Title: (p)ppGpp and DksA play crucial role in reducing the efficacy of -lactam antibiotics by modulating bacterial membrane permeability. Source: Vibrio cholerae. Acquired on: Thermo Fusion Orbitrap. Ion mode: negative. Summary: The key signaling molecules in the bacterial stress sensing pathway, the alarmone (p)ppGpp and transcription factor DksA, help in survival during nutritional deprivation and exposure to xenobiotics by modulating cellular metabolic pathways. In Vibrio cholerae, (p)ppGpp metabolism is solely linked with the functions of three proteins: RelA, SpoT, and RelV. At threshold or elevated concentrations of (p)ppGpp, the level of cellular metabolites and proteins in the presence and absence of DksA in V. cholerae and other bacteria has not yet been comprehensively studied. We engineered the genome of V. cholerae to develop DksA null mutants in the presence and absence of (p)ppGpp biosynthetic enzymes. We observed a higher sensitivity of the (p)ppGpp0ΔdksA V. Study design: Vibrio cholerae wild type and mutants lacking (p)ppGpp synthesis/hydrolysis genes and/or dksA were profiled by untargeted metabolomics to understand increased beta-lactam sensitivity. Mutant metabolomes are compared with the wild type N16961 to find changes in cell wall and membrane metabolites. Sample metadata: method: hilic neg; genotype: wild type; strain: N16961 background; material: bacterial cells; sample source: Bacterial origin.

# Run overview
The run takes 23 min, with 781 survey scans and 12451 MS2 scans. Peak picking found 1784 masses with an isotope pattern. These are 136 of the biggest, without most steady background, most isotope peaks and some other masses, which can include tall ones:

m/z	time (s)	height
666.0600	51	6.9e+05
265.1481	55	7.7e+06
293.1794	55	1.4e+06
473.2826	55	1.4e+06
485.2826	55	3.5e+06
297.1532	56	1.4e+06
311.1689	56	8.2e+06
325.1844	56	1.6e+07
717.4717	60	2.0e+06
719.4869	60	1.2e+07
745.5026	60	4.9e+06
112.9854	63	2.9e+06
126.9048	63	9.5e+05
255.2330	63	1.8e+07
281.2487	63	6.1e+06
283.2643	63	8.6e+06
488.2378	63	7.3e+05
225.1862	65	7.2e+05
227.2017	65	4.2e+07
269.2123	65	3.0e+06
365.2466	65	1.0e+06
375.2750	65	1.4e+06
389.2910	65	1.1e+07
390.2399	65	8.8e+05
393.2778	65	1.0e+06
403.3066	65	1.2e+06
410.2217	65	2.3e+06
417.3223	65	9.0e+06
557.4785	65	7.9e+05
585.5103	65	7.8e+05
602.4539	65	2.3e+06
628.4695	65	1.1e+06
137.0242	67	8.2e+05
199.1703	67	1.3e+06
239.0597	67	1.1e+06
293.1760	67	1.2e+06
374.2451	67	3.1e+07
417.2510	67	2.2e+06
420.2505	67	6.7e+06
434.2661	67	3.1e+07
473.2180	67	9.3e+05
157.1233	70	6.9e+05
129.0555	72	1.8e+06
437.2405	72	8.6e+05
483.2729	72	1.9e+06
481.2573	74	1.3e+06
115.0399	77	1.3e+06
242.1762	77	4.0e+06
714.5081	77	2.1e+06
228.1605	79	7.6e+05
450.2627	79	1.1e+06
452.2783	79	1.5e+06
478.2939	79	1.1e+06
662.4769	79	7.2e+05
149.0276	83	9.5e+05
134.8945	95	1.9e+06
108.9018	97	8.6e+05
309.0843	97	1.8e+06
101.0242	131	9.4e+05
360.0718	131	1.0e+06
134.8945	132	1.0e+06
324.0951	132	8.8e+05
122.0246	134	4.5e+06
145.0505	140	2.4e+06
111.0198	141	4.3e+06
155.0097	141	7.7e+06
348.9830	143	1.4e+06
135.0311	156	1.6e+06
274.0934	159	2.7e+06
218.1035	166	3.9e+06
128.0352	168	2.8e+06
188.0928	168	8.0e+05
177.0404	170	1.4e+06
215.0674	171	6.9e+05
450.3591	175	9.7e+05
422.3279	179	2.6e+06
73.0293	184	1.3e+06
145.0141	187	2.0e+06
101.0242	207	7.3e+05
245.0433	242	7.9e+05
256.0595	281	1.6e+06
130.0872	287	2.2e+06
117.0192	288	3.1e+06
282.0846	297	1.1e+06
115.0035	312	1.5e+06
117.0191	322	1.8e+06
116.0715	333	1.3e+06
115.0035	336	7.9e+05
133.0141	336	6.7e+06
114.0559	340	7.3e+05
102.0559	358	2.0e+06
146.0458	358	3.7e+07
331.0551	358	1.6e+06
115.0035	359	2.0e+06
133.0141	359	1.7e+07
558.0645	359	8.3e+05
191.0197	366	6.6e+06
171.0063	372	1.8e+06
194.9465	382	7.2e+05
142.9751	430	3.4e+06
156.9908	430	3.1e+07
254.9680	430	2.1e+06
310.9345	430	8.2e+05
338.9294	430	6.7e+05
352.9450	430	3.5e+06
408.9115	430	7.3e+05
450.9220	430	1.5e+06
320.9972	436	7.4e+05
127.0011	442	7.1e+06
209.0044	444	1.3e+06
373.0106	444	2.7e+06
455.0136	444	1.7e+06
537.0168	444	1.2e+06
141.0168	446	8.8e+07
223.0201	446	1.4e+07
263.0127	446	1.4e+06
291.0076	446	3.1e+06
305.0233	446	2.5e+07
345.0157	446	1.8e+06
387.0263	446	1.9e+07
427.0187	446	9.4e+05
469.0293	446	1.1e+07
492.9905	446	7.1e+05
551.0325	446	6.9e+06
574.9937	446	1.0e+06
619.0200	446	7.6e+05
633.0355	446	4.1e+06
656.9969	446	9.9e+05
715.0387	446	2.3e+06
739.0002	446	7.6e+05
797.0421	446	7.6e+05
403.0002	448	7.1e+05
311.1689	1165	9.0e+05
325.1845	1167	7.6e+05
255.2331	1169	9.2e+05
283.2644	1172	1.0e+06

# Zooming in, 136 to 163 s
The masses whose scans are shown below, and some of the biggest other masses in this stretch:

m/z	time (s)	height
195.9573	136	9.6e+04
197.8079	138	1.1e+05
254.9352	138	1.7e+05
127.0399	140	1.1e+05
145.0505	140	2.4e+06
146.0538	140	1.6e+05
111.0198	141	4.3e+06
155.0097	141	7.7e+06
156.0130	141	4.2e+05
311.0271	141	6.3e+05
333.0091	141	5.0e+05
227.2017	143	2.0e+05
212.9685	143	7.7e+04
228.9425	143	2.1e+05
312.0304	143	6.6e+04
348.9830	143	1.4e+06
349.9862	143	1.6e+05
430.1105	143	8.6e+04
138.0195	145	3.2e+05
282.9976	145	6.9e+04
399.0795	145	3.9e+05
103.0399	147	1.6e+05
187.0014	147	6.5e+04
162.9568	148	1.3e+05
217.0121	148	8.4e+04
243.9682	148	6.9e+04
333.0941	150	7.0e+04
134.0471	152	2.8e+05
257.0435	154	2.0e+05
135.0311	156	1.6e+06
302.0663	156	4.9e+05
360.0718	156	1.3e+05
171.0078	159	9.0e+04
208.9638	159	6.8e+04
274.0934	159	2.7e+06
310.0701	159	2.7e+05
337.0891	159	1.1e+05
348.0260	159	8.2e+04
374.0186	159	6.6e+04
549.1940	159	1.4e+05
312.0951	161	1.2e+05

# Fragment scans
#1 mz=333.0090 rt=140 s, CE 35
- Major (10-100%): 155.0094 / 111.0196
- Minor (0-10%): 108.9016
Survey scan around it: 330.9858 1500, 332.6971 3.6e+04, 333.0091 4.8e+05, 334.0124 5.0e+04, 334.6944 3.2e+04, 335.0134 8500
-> The ion is C10H6N4NaO8-. Another ion of the same compound would help confirm this.
Peaks:
  155.0094 C5H3N2O4-
  111.0196 C4H3N2O2-

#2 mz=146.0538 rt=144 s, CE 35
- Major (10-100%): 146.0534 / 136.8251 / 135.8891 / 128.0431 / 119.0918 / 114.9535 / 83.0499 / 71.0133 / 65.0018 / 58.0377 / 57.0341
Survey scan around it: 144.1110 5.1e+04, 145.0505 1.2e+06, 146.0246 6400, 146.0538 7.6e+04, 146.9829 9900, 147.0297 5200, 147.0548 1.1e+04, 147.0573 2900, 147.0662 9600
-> Ion formula probably C6H9O4-. The selected precursor is its M+1 isotope peak.

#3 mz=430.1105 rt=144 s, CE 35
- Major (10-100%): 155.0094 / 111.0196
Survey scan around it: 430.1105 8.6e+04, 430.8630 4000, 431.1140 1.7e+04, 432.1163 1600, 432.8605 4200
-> Level 4: C16H21N3O11 | [M-H]-.
Peaks:
  155.0094 C5H3N2O4-
  111.0196 C4H3N2O2-

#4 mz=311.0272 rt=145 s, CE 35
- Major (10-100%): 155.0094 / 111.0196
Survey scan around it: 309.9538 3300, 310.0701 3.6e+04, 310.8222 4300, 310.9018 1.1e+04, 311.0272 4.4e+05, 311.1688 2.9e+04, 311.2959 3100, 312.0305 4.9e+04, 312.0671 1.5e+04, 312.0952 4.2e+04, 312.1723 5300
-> The ion is C10H7N4O8-. A better scan would help confirm this.
Peaks:
  155.0094 C5H3N2O4-
  111.0196 C4H3N2O2-

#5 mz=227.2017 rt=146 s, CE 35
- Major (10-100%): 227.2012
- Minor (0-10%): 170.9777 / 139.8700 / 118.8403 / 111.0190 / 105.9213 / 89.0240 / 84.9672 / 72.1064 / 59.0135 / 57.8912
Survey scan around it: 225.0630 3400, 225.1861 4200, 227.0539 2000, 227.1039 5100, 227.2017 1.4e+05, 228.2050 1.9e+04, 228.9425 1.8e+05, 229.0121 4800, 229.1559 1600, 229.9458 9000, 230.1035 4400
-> The ion is C14H27O2-.

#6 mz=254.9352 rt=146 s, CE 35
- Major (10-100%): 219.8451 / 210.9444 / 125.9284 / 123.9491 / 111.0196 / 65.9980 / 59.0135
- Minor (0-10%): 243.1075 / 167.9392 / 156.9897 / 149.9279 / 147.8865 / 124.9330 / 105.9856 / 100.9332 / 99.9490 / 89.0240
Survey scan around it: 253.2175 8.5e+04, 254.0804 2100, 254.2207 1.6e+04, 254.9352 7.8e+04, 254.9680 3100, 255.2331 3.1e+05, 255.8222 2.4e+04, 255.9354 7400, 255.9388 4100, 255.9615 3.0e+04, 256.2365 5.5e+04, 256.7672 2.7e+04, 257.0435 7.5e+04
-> Likely inorganic or metal-containing ion. The spectrum may be mixed.

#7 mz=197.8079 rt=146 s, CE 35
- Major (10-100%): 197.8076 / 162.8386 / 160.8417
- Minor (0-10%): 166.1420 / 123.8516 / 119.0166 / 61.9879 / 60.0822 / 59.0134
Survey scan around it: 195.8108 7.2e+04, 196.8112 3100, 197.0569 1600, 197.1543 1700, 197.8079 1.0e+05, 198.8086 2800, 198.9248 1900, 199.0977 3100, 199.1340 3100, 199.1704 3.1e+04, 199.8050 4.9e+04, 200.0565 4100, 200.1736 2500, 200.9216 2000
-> Likely inorganic or metal-containing ion.

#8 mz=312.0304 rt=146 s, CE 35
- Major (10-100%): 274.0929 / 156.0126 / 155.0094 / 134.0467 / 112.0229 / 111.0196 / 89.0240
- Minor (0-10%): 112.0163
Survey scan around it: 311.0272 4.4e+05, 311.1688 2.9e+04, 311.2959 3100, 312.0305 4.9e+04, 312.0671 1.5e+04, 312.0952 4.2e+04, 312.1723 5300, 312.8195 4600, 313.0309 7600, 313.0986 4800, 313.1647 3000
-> The ion is C10H7N4O8-. The selected precursor is its M+1 isotope peak. The spectrum may be mixed.

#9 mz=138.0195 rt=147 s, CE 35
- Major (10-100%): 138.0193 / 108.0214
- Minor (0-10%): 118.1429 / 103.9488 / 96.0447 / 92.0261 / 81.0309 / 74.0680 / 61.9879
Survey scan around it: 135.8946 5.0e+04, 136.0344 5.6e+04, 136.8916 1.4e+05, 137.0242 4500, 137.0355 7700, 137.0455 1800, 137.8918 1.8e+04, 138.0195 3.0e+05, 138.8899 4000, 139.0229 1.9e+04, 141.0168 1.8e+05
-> Likely formula C6H5NO3 ([M-H]-, ion C6H4NO3-).

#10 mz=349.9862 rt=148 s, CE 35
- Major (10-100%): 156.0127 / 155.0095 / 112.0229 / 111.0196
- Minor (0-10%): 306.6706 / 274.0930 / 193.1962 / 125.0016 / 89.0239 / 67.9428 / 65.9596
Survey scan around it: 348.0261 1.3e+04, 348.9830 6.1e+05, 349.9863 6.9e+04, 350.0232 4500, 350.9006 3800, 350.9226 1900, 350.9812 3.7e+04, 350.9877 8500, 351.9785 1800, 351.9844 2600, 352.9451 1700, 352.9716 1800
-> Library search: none. No formula scored well.

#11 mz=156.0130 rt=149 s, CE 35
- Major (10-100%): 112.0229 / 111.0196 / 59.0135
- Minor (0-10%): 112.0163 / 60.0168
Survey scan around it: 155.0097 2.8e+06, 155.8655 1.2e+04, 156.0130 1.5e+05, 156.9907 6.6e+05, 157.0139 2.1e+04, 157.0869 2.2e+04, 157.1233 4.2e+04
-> Likely formula C5H4N2O4 ([M-H]-, ion C5H3N2O4-). The selected precursor is its M+1 isotope peak.

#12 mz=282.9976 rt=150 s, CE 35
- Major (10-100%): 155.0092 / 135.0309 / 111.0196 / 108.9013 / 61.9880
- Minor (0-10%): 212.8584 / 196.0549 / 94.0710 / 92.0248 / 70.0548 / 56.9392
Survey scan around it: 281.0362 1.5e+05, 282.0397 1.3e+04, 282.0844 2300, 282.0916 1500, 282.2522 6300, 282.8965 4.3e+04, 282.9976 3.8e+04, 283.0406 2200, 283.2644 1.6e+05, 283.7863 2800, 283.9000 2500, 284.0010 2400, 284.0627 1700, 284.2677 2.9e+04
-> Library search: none. No formula scored well. The spectrum may be mixed.

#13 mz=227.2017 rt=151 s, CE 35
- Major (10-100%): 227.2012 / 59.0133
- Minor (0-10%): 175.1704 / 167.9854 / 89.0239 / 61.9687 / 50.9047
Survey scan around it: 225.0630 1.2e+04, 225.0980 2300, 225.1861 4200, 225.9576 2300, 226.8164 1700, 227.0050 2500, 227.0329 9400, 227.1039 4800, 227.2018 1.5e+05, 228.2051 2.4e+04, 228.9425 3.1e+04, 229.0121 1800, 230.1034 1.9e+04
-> Likely formula C14H28O2 ([M-H]-, ion C14H27O2-).

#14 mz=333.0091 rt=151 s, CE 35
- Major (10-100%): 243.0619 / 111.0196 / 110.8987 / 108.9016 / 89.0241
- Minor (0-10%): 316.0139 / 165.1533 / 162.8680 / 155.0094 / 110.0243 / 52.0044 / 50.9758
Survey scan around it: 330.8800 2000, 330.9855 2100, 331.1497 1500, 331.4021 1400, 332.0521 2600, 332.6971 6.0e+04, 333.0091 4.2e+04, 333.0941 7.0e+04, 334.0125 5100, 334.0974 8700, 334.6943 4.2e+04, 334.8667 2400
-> The ion is C10H6N4NaO8-. Another ion of the same compound would help confirm this. The spectrum may be mixed.

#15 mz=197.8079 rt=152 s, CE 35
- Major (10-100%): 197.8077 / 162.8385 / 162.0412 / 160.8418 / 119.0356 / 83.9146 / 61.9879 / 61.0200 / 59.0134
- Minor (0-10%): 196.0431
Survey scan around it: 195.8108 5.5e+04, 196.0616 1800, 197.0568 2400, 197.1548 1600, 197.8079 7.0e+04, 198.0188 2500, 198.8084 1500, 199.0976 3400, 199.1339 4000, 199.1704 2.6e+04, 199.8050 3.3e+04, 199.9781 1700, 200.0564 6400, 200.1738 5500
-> Likely inorganic or metal-containing ion. A better scan would help confirm this.

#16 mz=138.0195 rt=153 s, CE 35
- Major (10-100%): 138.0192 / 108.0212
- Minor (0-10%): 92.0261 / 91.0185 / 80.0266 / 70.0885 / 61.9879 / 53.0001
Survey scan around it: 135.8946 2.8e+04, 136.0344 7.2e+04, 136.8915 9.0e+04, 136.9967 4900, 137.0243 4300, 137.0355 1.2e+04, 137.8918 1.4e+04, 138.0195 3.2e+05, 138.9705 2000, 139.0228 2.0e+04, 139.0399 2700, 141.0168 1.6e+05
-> Likely formula C6H5NO3 ([M-H]-, ion C6H4NO3-).

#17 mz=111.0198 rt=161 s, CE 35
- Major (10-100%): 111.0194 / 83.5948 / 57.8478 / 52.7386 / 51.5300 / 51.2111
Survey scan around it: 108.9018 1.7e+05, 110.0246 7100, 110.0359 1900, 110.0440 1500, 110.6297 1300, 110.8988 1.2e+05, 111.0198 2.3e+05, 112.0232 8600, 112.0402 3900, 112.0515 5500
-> The ion is C4H3N2O2-. A better scan would help confirm this. Some main peaks are unassigned, so the spectrum may be mixed.

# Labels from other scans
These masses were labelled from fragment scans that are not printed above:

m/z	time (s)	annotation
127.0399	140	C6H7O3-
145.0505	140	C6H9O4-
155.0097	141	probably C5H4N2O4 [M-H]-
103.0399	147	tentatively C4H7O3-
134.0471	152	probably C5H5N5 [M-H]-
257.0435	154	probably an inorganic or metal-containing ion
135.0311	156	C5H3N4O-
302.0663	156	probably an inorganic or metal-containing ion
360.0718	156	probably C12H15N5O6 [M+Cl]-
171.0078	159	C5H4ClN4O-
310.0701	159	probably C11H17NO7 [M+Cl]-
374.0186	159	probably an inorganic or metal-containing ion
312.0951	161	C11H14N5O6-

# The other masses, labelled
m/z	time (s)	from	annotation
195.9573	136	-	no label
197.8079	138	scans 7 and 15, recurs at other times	probably an inorganic or metal-containing ion (perhaps background, or a peak's tail)
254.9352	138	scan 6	probably an inorganic or metal-containing ion
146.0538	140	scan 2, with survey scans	probably an isotope peak of 145.0505
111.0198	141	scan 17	probably C4H3N2O2- (the spectrum may be mixed)
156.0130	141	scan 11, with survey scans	probably an isotope peak of 155.0097
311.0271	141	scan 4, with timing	probably [2M-H]- of the molecule that gives 155.0097 (C5H4N2O4)
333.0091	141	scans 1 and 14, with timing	probably [2M+Na-2H]- of the molecule that gives 155.0097 (C5H4N2O4)
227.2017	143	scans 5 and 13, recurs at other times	probably C14H28O2 [M-H]- (perhaps background, or a peak's tail)
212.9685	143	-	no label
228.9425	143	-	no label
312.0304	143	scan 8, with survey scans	probably an isotope peak of 311.0271
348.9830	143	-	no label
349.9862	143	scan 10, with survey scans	probably an isotope peak of 348.9830
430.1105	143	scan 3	probably C16H21N3O11 [M-H]-
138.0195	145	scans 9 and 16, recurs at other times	probably C6H5NO3 [M-H]- (perhaps background, or a peak's tail)
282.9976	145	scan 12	no label
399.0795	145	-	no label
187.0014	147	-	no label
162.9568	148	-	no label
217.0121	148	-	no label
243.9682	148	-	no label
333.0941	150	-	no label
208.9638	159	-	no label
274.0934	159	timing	probably [M-H]- of the molecule that gives 310.0701 (C11H17NO7)
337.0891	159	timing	probably [M+NO3]- of the molecule that gives 310.0701 (C11H17NO7)
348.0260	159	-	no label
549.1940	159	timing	probably [2M-H]- of the molecule that gives 310.0701 (C11H17NO7)

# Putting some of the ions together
- At 141 s, 3 masses probably come from one molecule, C5H4N2O4: 155.0097 [M-H]-, 311.0271 [2M-H]- and 333.0091 [2M+Na-2H]-.
- At 159 s, 4 masses probably come from one molecule, C11H17NO7: 310.0701 [M+Cl]-, 274.0934 [M-H]-, 337.0891 [M+NO3]- and 549.1940 [2M-H]-.